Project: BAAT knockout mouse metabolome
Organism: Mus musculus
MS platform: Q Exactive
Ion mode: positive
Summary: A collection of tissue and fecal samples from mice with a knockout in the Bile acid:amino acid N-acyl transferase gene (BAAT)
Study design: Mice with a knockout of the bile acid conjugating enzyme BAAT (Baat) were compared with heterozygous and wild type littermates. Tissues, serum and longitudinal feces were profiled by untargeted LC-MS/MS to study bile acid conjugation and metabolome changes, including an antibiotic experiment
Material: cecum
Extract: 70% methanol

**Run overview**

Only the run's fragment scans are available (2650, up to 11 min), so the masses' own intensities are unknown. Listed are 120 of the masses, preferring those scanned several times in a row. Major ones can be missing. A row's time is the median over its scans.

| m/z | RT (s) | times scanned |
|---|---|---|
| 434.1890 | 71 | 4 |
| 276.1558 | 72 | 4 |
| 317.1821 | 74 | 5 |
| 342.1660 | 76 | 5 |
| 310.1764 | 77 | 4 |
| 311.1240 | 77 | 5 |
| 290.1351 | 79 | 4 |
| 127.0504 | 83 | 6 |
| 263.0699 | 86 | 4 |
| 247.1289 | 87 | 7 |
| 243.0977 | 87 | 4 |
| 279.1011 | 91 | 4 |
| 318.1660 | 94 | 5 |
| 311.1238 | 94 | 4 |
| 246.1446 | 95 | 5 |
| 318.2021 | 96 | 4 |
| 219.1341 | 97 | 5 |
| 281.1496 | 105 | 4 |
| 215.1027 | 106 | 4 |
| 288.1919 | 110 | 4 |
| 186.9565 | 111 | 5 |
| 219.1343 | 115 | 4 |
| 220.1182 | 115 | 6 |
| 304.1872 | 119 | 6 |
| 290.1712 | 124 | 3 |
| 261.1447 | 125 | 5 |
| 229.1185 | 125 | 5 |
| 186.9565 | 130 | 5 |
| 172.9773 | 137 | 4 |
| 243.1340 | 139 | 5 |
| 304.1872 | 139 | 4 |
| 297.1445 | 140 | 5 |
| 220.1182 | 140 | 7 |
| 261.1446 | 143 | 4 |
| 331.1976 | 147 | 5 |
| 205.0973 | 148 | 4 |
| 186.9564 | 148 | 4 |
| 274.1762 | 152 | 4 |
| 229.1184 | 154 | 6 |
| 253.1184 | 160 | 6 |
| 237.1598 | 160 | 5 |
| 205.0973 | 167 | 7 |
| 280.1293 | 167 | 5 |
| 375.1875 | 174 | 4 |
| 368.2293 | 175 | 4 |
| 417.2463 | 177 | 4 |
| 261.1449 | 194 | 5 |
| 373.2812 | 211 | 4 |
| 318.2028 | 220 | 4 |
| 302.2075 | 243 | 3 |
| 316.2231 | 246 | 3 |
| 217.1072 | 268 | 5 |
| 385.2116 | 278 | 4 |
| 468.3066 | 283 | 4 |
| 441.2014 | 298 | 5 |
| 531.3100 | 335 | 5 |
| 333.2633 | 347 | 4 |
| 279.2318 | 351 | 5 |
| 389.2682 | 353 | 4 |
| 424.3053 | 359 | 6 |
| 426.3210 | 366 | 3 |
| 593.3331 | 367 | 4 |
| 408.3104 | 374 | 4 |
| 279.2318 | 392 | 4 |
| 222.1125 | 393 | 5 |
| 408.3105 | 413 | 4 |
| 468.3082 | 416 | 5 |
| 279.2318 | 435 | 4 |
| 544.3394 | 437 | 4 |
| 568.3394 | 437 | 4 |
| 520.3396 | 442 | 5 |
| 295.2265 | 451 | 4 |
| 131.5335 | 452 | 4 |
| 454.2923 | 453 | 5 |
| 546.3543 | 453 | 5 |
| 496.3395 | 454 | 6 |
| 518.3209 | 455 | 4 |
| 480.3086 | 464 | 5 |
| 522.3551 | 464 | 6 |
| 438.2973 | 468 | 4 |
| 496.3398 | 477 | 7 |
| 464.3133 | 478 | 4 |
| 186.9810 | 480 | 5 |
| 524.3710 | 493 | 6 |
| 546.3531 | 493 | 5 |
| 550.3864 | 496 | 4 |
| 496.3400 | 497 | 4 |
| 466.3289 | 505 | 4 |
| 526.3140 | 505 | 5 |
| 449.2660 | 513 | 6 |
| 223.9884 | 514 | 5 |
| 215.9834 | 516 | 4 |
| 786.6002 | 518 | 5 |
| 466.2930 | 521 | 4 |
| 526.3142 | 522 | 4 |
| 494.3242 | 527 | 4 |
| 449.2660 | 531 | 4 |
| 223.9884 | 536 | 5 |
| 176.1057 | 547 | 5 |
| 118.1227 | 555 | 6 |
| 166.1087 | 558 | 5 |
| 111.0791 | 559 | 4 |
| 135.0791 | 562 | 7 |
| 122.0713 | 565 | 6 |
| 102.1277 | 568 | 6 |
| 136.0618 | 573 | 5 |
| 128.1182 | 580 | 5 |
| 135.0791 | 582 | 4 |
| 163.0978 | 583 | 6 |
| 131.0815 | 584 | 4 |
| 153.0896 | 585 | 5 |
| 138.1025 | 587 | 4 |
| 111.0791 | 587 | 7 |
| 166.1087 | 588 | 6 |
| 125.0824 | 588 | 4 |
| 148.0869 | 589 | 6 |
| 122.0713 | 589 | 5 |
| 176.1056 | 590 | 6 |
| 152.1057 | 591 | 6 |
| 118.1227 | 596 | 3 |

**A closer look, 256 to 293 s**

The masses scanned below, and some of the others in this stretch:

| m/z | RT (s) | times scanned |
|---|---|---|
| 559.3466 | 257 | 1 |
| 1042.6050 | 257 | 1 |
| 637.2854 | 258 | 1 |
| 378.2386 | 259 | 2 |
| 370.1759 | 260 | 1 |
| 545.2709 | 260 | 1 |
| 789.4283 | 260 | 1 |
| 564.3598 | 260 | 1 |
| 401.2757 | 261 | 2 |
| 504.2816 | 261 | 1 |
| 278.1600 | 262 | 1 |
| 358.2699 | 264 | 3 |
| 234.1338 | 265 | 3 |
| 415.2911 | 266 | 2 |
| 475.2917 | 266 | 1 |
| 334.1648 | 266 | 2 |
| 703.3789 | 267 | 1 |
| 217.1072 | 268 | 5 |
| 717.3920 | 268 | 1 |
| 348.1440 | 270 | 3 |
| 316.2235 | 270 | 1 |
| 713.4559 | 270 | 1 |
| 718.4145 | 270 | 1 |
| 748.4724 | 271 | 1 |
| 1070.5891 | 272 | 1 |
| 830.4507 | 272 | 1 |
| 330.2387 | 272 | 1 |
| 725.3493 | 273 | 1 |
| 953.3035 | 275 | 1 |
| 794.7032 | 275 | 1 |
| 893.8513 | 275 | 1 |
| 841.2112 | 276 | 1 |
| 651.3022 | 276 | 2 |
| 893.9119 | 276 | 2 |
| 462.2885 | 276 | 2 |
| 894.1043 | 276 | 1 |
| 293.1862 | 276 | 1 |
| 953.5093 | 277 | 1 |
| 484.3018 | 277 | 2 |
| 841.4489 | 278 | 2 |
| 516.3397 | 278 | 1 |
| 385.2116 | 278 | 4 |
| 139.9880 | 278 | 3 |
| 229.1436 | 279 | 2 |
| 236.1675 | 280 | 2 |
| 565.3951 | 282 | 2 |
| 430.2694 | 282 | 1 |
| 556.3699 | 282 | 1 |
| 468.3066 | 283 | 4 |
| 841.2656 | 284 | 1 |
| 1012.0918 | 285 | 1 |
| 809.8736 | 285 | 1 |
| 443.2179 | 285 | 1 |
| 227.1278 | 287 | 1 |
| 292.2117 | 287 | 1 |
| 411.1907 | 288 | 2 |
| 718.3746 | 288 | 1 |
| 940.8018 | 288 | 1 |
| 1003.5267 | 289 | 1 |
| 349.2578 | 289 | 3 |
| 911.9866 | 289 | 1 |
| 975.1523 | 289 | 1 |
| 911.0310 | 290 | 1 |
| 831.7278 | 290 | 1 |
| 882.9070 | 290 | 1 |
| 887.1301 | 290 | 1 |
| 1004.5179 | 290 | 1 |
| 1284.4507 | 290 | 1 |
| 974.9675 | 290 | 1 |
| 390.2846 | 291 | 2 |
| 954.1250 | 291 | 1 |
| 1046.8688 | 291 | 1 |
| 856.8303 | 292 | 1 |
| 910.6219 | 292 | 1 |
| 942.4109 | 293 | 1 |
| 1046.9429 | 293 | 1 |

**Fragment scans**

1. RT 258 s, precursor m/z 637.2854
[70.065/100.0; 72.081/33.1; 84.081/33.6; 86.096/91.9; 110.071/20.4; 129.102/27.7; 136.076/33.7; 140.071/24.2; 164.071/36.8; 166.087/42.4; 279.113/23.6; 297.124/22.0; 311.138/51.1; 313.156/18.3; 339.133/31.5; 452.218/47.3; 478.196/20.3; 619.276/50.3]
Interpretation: C33H41N4O9+; most likely C33H40N4O9 as [M+H]+. No structure assigned. Confidence 0.90.
Annotated peaks: 619.276 C33H39N4O8+; 478.196 C26H28N3O6+; 452.218 C25H30N3O5+; 339.133 C19H19N2O4+; 311.138 C18H19N2O3+; 297.124 C17H17N2O3+; 279.113 C17H15N2O2+; 166.087 C9H12NO2+; 164.071 C9H10NO2+; 140.071 C7H10NO2+; 136.076 C8H10NO+; 129.102 C6H13N2O+; 110.071 C5H8N3+; 86.096 C5H12N+; 84.081 C5H10N+; 72.081 C4H10N+; 70.065 C4H8N+

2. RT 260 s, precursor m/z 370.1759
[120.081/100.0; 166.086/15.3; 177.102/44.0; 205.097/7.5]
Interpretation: [M+H]+ of C20H23N3O4; probably Phe-Gly-Phe, NC(Cc1ccccc1)C(=O)NCC(=O)NC(Cc1ccccc1)C(=O)O or a near isomer. Confidence 0.77.
Annotated peaks: 205.097 C11H13N2O2+; 177.102 C10H13N2O+; 166.086 C9H12NO2+; 120.081 C8H10N+

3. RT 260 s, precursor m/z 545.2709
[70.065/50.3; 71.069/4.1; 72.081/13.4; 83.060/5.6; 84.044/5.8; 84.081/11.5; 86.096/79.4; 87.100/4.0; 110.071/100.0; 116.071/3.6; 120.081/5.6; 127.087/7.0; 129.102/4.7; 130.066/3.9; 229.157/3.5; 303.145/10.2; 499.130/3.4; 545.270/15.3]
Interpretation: C26H37N6O7+; most likely C26H36N6O7 as [M+H]+. No structure assigned. Confidence 0.83. Class: Polypeptides.
Annotated peaks: 545.270 C26H37N6O7+ precursor; 129.102 C6H13N2O+; 127.087 C6H11N2O+; 120.081 C8H10N+; 110.071 C5H8N3+; 86.096 C5H12N+; 84.081 C5H10N+; 84.044 C4H6NO+; 83.060 C4H7N2+; 72.081 C4H10N+; 70.065 C4H8N+

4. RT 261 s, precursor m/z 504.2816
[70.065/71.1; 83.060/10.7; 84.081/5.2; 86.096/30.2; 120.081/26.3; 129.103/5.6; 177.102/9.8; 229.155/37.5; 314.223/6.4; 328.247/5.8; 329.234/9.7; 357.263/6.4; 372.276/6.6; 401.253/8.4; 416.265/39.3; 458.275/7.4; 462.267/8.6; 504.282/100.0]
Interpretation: Tentative composition C25H38N5O6+. Confidence 0.65.
Annotated peaks: 504.282 C25H38N5O6+ precursor; 458.275 C24H36N5O4+; 416.265 C22H34N5O3+; 401.253 C22H33N4O3+; 329.234 C19H29N4O+; 314.223 C19H28N3O+; 229.155 C11H21N2O3+; 177.102 C10H13N2O+; 129.103 C6H13N2O+; 120.081 C8H10N+; 86.096 C5H12N+; 84.081 C5H10N+; 83.060 C4H7N2+; 70.065 C4H8N+

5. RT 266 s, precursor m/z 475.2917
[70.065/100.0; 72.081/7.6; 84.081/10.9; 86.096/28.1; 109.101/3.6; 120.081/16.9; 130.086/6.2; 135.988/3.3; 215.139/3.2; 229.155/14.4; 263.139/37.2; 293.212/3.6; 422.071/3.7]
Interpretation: C25H39N4O5+; most likely C25H38N4O5 as [M+H]+. No structure assigned. Confidence 0.92. Class: Polypeptides. A better scan would help confirm this.
Possible structures for C25H38N4O5 [M+H]+ (probability): CCC(C)C(N)C(=O)NC(Cc1ccccc1)C(=O)N1CCCC1C(=O)NC(C(=O)O)C(C)C (in silico) (12%); CCC(C)C(NC(=O)C(N)Cc1ccccc1)C(=O)N1CCCC1C(=O)NC(C(=O)O)C(C)C (in silico) (4%); not listed (84%)
Annotated peaks: 263.139 C14H19N2O3+; 229.155 C11H21N2O3+; 130.086 C6H12NO2+; 120.081 C8H10N+; 86.096 C5H12N+; 84.081 C5H10N+; 72.081 C4H10N+; 70.065 C4H8N+

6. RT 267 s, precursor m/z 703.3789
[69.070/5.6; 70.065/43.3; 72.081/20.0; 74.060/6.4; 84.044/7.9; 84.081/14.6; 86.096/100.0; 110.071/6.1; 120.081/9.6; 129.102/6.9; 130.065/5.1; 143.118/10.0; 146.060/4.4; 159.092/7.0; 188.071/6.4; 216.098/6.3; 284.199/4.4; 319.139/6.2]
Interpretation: Tentative composition C33H51N8O9+. A better scan would help confirm this. Confidence 0.67.
Annotated peaks: 216.098 C8H14N3O4+; 188.071 C11H10NO2+; 159.092 C10H11N2+; 146.060 C9H8NO+; 143.118 C7H15N2O+; 130.065 C9H8N+; 129.102 C6H13N2O+; 120.081 C8H10N+; 110.071 C5H8N3+; 86.096 C5H12N+; 84.081 C5H10N+; 84.044 C4H6NO+; 74.060 C3H8NO+; 72.081 C4H10N+; 70.065 C4H8N+; 69.070 C5H9+

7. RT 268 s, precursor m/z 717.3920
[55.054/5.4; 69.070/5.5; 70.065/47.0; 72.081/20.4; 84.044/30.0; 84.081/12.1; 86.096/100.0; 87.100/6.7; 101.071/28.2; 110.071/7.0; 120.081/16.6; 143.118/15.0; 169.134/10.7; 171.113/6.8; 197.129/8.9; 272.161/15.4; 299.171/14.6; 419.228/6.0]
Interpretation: C34H53N8O9+; most likely C34H52N8O9 as [M+H]+. No structure assigned. Confidence 0.71.
Annotated peaks: 272.161 C12H22N3O4+; 197.129 C10H17N2O2+; 171.113 C8H15N2O2+; 169.134 C9H17N2O+; 143.118 C7H15N2O+; 120.081 C8H10N+; 110.071 C5H8N3+; 101.071 C4H9N2O+; 86.096 C5H12N+; 84.081 C5H10N+; 84.044 C4H6NO+; 72.081 C4H10N+; 70.065 C4H8N+; 69.070 C5H9+; 55.054 C4H7+

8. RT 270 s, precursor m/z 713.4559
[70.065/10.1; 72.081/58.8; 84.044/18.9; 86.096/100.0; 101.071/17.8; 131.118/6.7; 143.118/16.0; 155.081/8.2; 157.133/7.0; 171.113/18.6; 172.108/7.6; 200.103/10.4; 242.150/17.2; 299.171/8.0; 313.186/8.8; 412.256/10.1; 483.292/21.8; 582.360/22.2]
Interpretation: Tentative composition C33H61N8O9+. Confidence 0.53.
Annotated peaks: 582.360 C27H48N7O7+; 483.292 C22H39N6O6+; 412.256 C19H34N5O5+; 299.171 C13H23N4O4+; 242.150 C11H20N3O3+; 200.103 C8H14N3O3+; 172.108 C7H14N3O2+; 171.113 C8H15N2O2+; 157.133 C8H17N2O+; 155.081 C7H11N2O2+; 143.118 C7H15N2O+; 131.118 C6H15N2O+; 101.071 C4H9N2O+; 86.096 C5H12N+; 84.044 C4H6NO+; 72.081 C4H10N+; 70.065 C4H8N+

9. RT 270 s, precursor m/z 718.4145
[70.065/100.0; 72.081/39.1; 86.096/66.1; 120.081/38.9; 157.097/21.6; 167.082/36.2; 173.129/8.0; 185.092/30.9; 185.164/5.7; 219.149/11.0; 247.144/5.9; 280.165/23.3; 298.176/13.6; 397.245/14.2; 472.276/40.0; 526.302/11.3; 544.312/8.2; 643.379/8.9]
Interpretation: C35H56N7O9+; most likely C35H55N7O9 as [M+H]+. No structure assigned. Confidence 0.73.
Annotated peaks: 643.379 C33H51N6O7+; 544.312 C28H42N5O6+; 472.276 C21H38N5O7+; 397.245 C19H33N4O5+; 298.176 C14H24N3O4+; 280.165 C14H22N3O3+; 247.144 C14H19N2O2+; 219.149 C13H19N2O+; 185.164 C10H21N2O+; 185.092 C8H13N2O3+; 173.129 C8H17N2O2+; 167.082 C8H11N2O2+; 157.097 C7H13N2O2+; 120.081 C8H10N+; 86.096 C5H12N+; 72.081 C4H10N+; 70.065 C4H8N+

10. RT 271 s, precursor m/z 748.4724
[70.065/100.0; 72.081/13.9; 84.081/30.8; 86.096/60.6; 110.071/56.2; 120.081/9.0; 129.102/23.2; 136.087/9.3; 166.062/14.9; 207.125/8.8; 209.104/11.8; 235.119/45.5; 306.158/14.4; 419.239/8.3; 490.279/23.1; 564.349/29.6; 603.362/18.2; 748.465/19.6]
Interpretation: By mass alone: 129.102 C6H13N2O+, 120.081 C8H10N+, 110.071 C5H8N3+, 86.096 C5H12N+, 84.081 C5H10N+, 72.081 C4H10N+, 70.065 C4H8N+. Possible markers: 110.071 (histidine immonium), 86.096 (leucine or isoleucine immonium), 84.081 (lysine or pipecolate immonium).

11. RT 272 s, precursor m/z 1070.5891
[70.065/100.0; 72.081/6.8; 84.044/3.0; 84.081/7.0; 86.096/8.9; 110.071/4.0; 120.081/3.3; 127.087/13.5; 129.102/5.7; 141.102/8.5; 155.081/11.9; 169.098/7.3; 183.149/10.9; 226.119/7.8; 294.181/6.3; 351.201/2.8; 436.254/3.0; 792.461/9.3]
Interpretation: C54H88NO20+; most likely C27H42O10 as [2M+NH4]+. No structure assigned. This ion alone may not settle the call. Confidence 0.87.
Annotated peaks: 792.461 C35H70NO18+; 86.096 C5H12N+; 84.081 C5H10N+; 72.081 C4H10N+; 70.065 C4H8N+

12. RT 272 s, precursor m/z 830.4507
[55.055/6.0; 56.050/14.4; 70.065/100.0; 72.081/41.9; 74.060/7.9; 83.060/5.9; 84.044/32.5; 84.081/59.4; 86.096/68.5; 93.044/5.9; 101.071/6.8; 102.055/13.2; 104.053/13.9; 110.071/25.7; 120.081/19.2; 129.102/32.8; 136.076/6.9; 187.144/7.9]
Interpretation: By mass alone: 136.076 C8H10NO+, 129.102 C6H13N2O+, 120.081 C8H10N+, 110.071 C5H8N3+, 102.055 C4H8NO2+, 101.071 C4H9N2O+, 93.044 C5H5N2+, 86.096 C5H12N+, 84.081 C5H10N+, 84.044 C4H6NO+, 83.060 C4H7N2+, 74.060 C3H8NO+, 72.081 C4H10N+, 70.065 C4H8N+, 56.050 C3H6N+, 55.055 C4H7+. Possible markers: 120.081 (phenylalanine immonium), 110.071 (histidine immonium), 86.096 (leucine or isoleucine immonium).

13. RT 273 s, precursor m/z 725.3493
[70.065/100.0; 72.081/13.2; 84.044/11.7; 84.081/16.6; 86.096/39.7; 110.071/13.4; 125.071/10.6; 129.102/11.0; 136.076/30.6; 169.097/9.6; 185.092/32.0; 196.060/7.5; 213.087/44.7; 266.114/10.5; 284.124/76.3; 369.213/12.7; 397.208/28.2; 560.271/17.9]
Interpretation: C36H49N6O10+; most likely C36H48N6O10 as [M+H]+. No structure assigned. Confidence 0.87.
Possible structures for C36H48N6O10 [M+H]+ (probability): CCC(C)C(NC(=O)C(C)NC(=O)C1CCCN1C(=O)C(N)CC(=O)O)C(=O)NC(Cc1ccc(O)cc1)C(=O)NC(Cc1ccccc1)C(=O)O (in silico) (13%); not listed (87%)
Annotated peaks: 560.271 C27H38N5O8+; 284.124 C12H18N3O5+; 266.114 C12H16N3O4+; 213.087 C9H13N2O4+; 196.060 C9H10NO4+; 185.092 C8H13N2O3+; 169.097 C8H13N2O2+; 136.076 C8H10NO+; 129.102 C6H13N2O+; 125.071 C6H9N2O+; 110.071 C5H8N3+; 86.096 C5H12N+; 84.081 C5H10N+; 84.044 C4H6NO+; 72.081 C4H10N+; 70.065 C4H8N+

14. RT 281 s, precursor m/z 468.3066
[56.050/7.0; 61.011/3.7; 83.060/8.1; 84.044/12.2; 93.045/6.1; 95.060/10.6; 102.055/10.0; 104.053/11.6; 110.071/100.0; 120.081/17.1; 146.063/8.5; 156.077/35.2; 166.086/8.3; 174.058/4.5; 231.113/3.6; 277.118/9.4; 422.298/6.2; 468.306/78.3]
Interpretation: Tentative composition C24H42N3O6+. Confidence 0.60.
Possible structures for C24H41N3O6 [M+H]+ (probability): CCCCCCCCC1OOC(CCCCCCCC(=O)NC(Cc2cnc[nH]2)C(=O)O)O1 (in silico) (14%); not listed (86%)
Annotated peaks: 468.306 C24H42N3O6+ precursor; 166.086 C9H12NO2+; 156.077 C6H10N3O2+; 120.081 C8H10N+; 110.071 C5H8N3+; 102.055 C4H8NO2+; 95.060 C5H7N2+; 93.045 C5H5N2+; 84.044 C4H6NO+; 83.060 C4H7N2+; 56.050 C3H6N+

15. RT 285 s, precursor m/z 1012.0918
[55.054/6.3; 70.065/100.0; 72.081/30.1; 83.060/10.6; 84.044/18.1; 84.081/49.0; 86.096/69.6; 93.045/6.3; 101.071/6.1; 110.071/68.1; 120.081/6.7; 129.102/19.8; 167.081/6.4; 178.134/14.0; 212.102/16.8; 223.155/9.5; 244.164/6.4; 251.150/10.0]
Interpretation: By mass alone: 167.081 C8H11N2O2+, 129.102 C6H13N2O+, 120.081 C8H10N+, 110.071 C5H8N3+, 101.071 C4H9N2O+, 93.045 C5H5N2+, 86.096 C5H12N+, 84.081 C5H10N+, 84.044 C4H6NO+, 83.060 C4H7N2+, 72.081 C4H10N+, 70.065 C4H8N+, 55.054 C4H7+. Possible markers: 110.071 (histidine immonium), 86.096 (leucine or isoleucine immonium), 84.081 (lysine or pipecolate immonium).

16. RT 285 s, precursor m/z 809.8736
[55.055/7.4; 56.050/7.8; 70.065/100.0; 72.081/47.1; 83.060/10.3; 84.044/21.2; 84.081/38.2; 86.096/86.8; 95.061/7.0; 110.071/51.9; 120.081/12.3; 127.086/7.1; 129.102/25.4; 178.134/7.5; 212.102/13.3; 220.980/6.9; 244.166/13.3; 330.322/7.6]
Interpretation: By mass alone: 129.102 C6H13N2O+, 120.081 C8H10N+, 110.071 C5H8N3+, 95.061 C5H7N2+, 86.096 C5H12N+, 84.081 C5H10N+, 84.044 C4H6NO+, 83.060 C4H7N2+, 72.081 C4H10N+, 70.065 C4H8N+, 56.050 C3H6N+, 55.055 C4H7+. Possible markers: 110.071 (histidine immonium), 86.096 (leucine or isoleucine immonium), 84.081 (lysine or pipecolate immonium).

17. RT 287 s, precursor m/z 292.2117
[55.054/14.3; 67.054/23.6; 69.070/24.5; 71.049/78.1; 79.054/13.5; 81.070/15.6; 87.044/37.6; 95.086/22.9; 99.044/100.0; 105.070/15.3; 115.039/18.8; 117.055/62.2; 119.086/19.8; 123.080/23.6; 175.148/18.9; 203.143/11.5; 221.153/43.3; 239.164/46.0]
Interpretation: A weak lead: FA 14:1;O3, C14H26O5, [M+NH4]+. Confidence 0.71.
Annotated peaks: 239.164 C14H23O3+; 221.153 C14H21O2+; 203.143 C14H19O+; 175.148 C13H19+; 123.080 C8H11O+; 119.086 C9H11+; 117.055 C5H9O3+; 115.039 C5H7O3+; 105.070 C8H9+; 99.044 C5H7O2+; 95.086 C7H11+; 87.044 C4H7O2+; 81.070 C6H9+; 79.054 C6H7+; 71.049 C4H7O+; 69.070 C5H9+; 67.054 C5H7+; 55.054 C4H7+

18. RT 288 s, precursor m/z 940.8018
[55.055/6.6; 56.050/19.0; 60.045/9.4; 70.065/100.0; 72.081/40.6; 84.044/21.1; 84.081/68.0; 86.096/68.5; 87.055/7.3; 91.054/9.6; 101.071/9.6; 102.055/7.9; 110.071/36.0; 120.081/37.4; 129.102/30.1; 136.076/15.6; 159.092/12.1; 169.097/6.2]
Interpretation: By mass alone: 169.097 C8H13N2O2+, 159.092 C10H11N2+, 136.076 C8H10NO+, 129.102 C6H13N2O+, 120.081 C8H10N+, 110.071 C5H8N3+, 102.055 C4H8NO2+, 101.071 C4H9N2O+, 91.054 C7H7+, 87.055 C3H7N2O+, 86.096 C5H12N+, 84.081 C5H10N+, 84.044 C4H6NO+, 72.081 C4H10N+, 70.065 C4H8N+, 60.045 C2H6NO+, 56.050 C3H6N+, 55.055 C4H7+. Possible markers: 136.076 (tyrosine immonium), 120.081 (phenylalanine immonium), 110.071 (histidine immonium).

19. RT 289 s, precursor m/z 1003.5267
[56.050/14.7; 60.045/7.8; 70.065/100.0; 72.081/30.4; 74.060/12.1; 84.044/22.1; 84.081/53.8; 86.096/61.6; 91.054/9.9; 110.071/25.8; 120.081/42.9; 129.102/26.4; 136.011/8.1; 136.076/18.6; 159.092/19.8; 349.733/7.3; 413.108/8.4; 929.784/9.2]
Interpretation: By mass alone: 159.092 C10H11N2+, 136.076 C8H10NO+, 129.102 C6H13N2O+, 120.081 C8H10N+, 110.071 C5H8N3+, 91.054 C7H7+, 86.096 C5H12N+, 84.081 C5H10N+, 84.044 C4H6NO+, 74.060 C3H8NO+, 72.081 C4H10N+, 70.065 C4H8N+, 60.045 C2H6NO+, 56.050 C3H6N+. Possible markers: 159.092 (tryptophan immonium), 136.076 (tyrosine immonium), 120.081 (phenylalanine immonium).

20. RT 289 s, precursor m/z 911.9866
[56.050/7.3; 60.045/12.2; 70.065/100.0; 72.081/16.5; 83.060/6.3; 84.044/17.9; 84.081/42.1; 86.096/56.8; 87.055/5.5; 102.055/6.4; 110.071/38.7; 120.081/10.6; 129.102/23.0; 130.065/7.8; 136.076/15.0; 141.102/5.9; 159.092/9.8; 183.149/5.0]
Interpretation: By mass alone: 159.092 C10H11N2+, 141.102 C7H13N2O+, 136.076 C8H10NO+, 130.065 C9H8N+, 129.102 C6H13N2O+, 120.081 C8H10N+, 110.071 C5H8N3+, 102.055 C4H8NO2+, 87.055 C3H7N2O+, 86.096 C5H12N+, 84.081 C5H10N+, 84.044 C4H6NO+, 83.060 C4H7N2+, 72.081 C4H10N+, 70.065 C4H8N+, 60.045 C2H6NO+, 56.050 C3H6N+. Possible markers: 136.076 (tyrosine immonium), 110.071 (histidine immonium), 86.096 (leucine or isoleucine immonium).

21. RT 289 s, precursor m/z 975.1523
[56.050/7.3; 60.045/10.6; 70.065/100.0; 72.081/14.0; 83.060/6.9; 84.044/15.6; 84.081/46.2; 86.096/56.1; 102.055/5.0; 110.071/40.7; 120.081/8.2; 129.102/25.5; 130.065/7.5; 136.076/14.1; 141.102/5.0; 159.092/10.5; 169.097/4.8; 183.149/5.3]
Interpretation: By mass alone: 159.092 C10H11N2+, 141.102 C7H13N2O+, 136.076 C8H10NO+, 130.065 C9H8N+, 129.102 C6H13N2O+, 120.081 C8H10N+, 110.071 C5H8N3+, 86.096 C5H12N+, 84.081 C5H10N+, 84.044 C4H6NO+, 83.060 C4H7N2+, 72.081 C4H10N+, 70.065 C4H8N+, 60.045 C2H6NO+, 56.050 C3H6N+. Possible markers: 110.071 (histidine immonium), 86.096 (leucine or isoleucine immonium), 84.081 (lysine or pipecolate immonium).

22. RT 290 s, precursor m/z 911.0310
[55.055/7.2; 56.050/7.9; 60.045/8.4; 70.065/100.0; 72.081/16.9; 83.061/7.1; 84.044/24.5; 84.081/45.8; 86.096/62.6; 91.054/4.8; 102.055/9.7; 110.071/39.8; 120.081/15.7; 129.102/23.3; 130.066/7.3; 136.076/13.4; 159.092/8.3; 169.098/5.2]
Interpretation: By mass alone: 169.098 C8H13N2O2+, 159.092 C10H11N2+, 136.076 C8H10NO+, 130.066 C9H8N+, 129.102 C6H13N2O+, 120.081 C8H10N+, 110.071 C5H8N3+, 102.055 C4H8NO2+, 86.096 C5H12N+, 84.081 C5H10N+, 84.044 C4H6NO+, 83.061 C4H7N2+, 72.081 C4H10N+, 70.065 C4H8N+, 60.045 C2H6NO+, 56.050 C3H6N+, 55.055 C4H7+. Possible markers: 120.081 (phenylalanine immonium), 110.071 (histidine immonium), 86.096 (leucine or isoleucine immonium).

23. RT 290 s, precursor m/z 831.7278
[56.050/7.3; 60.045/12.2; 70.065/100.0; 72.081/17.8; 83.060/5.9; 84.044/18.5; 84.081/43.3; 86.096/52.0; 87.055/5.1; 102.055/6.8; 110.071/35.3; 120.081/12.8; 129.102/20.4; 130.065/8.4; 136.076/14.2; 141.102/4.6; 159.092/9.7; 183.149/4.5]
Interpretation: By mass alone: 159.092 C10H11N2+, 136.076 C8H10NO+, 130.065 C9H8N+, 129.102 C6H13N2O+, 120.081 C8H10N+, 110.071 C5H8N3+, 102.055 C4H8NO2+, 87.055 C3H7N2O+, 86.096 C5H12N+, 84.081 C5H10N+, 84.044 C4H6NO+, 83.060 C4H7N2+, 72.081 C4H10N+, 70.065 C4H8N+, 60.045 C2H6NO+, 56.050 C3H6N+. Possible markers: 110.071 (histidine immonium), 86.096 (leucine or isoleucine immonium), 84.081 (lysine or pipecolate immonium).

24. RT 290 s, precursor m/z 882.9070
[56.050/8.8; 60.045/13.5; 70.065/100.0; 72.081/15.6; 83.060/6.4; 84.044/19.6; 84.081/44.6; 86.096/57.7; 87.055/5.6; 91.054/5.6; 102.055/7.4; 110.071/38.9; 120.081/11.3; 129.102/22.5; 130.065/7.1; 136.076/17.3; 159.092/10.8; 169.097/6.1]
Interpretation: By mass alone: 169.097 C8H13N2O2+, 159.092 C10H11N2+, 136.076 C8H10NO+, 130.065 C9H8N+, 129.102 C6H13N2O+, 120.081 C8H10N+, 110.071 C5H8N3+, 102.055 C4H8NO2+, 91.054 C7H7+, 87.055 C3H7N2O+, 86.096 C5H12N+, 84.081 C5H10N+, 84.044 C4H6NO+, 83.060 C4H7N2+, 72.081 C4H10N+, 70.065 C4H8N+, 60.045 C2H6NO+, 56.050 C3H6N+. Possible markers: 136.076 (tyrosine immonium), 110.071 (histidine immonium), 86.096 (leucine or isoleucine immonium).

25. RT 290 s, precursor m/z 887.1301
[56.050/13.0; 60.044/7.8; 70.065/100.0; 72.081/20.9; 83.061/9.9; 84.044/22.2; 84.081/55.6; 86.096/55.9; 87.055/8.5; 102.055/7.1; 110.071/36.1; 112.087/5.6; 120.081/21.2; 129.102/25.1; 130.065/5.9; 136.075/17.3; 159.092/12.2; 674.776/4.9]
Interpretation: By mass alone: 159.092 C10H11N2+, 130.065 C9H8N+, 129.102 C6H13N2O+, 120.081 C8H10N+, 112.087 C5H10N3+, 110.071 C5H8N3+, 102.055 C4H8NO2+, 87.055 C3H7N2O+, 86.096 C5H12N+, 84.081 C5H10N+, 84.044 C4H6NO+, 83.061 C4H7N2+, 72.081 C4H10N+, 70.065 C4H8N+, 60.044 C2H6NO+, 56.050 C3H6N+. Possible markers: 120.081 (phenylalanine immonium), 110.071 (histidine immonium), 86.096 (leucine or isoleucine immonium).

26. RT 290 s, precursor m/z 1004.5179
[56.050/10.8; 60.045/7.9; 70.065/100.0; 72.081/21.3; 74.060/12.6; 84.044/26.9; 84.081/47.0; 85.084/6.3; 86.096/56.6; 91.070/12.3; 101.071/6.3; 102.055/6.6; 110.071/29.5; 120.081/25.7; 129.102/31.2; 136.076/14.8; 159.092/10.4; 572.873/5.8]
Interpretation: By mass alone: 159.092 C10H11N2+, 136.076 C8H10NO+, 129.102 C6H13N2O+, 120.081 C8H10N+, 110.071 C5H8N3+, 102.055 C4H8NO2+, 101.071 C4H9N2O+, 86.096 C5H12N+, 84.081 C5H10N+, 84.044 C4H6NO+, 74.060 C3H8NO+, 72.081 C4H10N+, 70.065 C4H8N+, 60.045 C2H6NO+, 56.050 C3H6N+. Possible markers: 120.081 (phenylalanine immonium), 110.071 (histidine immonium), 86.096 (leucine or isoleucine immonium).

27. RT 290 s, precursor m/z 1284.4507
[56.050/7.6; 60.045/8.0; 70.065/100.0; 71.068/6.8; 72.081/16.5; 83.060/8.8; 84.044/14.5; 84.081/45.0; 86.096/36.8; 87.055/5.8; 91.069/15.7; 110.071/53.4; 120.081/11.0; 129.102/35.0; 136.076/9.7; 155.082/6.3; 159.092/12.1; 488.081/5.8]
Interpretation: By mass alone: 159.092 C10H11N2+, 155.082 C7H11N2O2+, 136.076 C8H10NO+, 129.102 C6H13N2O+, 120.081 C8H10N+, 110.071 C5H8N3+, 87.055 C3H7N2O+, 86.096 C5H12N+, 84.081 C5H10N+, 84.044 C4H6NO+, 83.060 C4H7N2+, 72.081 C4H10N+, 70.065 C4H8N+, 60.045 C2H6NO+, 56.050 C3H6N+. Possible markers: 110.071 (histidine immonium), 86.096 (leucine or isoleucine immonium), 84.081 (lysine or pipecolate immonium).

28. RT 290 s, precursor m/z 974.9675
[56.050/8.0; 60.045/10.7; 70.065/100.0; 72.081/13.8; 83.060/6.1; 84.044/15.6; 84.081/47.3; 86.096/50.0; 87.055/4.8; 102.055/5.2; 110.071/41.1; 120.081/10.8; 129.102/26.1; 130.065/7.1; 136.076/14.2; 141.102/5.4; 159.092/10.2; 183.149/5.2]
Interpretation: By mass alone: 159.092 C10H11N2+, 141.102 C7H13N2O+, 136.076 C8H10NO+, 130.065 C9H8N+, 129.102 C6H13N2O+, 120.081 C8H10N+, 110.071 C5H8N3+, 102.055 C4H8NO2+, 86.096 C5H12N+, 84.081 C5H10N+, 84.044 C4H6NO+, 83.060 C4H7N2+, 72.081 C4H10N+, 70.065 C4H8N+, 60.045 C2H6NO+, 56.050 C3H6N+. Possible markers: 110.071 (histidine immonium), 86.096 (leucine or isoleucine immonium), 84.081 (lysine or pipecolate immonium).

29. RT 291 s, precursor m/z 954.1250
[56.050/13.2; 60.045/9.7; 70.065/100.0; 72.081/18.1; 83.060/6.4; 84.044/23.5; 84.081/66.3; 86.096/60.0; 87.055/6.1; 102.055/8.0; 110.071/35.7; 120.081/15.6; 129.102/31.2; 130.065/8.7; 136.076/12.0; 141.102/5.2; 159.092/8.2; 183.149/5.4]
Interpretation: By mass alone: 159.092 C10H11N2+, 141.102 C7H13N2O+, 136.076 C8H10NO+, 130.065 C9H8N+, 129.102 C6H13N2O+, 120.081 C8H10N+, 110.071 C5H8N3+, 102.055 C4H8NO2+, 87.055 C3H7N2O+, 86.096 C5H12N+, 84.081 C5H10N+, 84.044 C4H6NO+, 83.060 C4H7N2+, 72.081 C4H10N+, 70.065 C4H8N+, 60.045 C2H6NO+, 56.050 C3H6N+. Possible markers: 120.081 (phenylalanine immonium), 110.071 (histidine immonium), 86.096 (leucine or isoleucine immonium).

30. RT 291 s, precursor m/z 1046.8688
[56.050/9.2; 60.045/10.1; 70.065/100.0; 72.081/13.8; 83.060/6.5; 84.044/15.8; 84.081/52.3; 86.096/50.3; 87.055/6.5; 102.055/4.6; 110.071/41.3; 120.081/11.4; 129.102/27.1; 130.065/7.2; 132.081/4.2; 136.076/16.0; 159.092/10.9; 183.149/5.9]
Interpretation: By mass alone: 159.092 C10H11N2+, 136.076 C8H10NO+, 130.065 C9H8N+, 129.102 C6H13N2O+, 120.081 C8H10N+, 110.071 C5H8N3+, 87.055 C3H7N2O+, 86.096 C5H12N+, 84.081 C5H10N+, 84.044 C4H6NO+, 83.060 C4H7N2+, 72.081 C4H10N+, 70.065 C4H8N+, 60.045 C2H6NO+, 56.050 C3H6N+. Possible markers: 136.076 (tyrosine immonium), 110.071 (histidine immonium), 86.096 (leucine or isoleucine immonium).

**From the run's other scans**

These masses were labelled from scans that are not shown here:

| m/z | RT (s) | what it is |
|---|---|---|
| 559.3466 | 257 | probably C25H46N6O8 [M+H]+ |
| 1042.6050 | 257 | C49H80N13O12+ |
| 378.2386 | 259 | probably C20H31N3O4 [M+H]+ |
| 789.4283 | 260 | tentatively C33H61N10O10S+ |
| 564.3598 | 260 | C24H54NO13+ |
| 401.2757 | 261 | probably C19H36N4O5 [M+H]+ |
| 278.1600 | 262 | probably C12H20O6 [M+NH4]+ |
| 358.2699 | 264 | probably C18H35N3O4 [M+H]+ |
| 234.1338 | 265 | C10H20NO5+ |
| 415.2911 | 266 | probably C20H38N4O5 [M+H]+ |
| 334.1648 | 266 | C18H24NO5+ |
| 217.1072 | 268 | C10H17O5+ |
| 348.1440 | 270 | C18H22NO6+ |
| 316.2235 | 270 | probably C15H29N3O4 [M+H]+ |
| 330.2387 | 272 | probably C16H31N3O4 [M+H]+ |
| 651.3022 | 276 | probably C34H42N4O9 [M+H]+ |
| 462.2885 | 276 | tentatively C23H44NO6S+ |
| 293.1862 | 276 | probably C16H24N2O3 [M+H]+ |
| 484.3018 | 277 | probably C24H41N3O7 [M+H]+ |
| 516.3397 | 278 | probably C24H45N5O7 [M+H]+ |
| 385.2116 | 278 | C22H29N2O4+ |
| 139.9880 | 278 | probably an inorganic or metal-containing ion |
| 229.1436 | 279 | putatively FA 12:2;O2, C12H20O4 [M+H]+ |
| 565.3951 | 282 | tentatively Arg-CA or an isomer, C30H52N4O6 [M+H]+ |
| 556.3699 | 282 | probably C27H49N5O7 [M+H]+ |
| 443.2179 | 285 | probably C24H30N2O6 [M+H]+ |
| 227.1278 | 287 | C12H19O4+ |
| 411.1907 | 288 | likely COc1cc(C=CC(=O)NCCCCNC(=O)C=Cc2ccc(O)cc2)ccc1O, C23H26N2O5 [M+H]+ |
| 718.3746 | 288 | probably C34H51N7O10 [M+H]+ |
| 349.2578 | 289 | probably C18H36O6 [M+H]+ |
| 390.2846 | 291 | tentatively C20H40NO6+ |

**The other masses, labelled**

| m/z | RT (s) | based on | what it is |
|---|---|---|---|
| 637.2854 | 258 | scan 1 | probably C33H40N4O9 [M+H]+ |
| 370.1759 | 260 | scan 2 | likely Phe-Gly-Phe or an isomer, C20H23N3O4 [M+H]+ |
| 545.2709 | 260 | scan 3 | probably C26H36N6O7 [M+H]+ |
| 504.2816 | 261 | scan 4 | tentatively C25H38N5O6+ |
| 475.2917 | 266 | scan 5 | probably C25H38N4O5 [M+H]+ |
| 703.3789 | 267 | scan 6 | tentatively C33H51N8O9+ |
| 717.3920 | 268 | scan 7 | probably C34H52N8O9 [M+H]+ |
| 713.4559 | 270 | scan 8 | tentatively C33H61N8O9+ |
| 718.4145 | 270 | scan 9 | probably C35H55N7O9 [M+H]+ |
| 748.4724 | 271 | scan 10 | unknown |
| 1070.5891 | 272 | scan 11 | probably C27H42O10 [2M+NH4]+ |
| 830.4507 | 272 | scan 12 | unknown |
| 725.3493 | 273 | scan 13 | probably C36H48N6O10 [M+H]+ |
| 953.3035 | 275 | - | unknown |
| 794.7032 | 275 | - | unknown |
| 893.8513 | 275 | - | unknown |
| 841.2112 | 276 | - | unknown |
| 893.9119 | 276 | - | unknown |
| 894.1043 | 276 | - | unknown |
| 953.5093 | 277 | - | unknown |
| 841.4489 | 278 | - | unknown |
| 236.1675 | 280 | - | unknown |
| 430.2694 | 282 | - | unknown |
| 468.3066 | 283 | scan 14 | tentatively C24H42N3O6+ |
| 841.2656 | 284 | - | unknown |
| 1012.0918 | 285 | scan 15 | unknown |
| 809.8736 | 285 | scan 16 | unknown |
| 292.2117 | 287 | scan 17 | tentatively FA 14:1;O3, C14H26O5 [M+NH4]+ |
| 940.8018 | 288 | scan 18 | unknown |
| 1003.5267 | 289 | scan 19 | unknown |
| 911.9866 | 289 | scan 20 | unknown |
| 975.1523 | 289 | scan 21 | unknown |
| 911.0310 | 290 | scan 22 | unknown |
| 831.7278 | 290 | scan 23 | unknown |
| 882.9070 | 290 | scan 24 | unknown |
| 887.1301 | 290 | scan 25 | unknown |
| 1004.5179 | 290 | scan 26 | unknown |
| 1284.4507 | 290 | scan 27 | unknown |
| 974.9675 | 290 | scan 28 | unknown |
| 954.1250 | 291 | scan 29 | unknown |
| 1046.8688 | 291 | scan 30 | unknown |
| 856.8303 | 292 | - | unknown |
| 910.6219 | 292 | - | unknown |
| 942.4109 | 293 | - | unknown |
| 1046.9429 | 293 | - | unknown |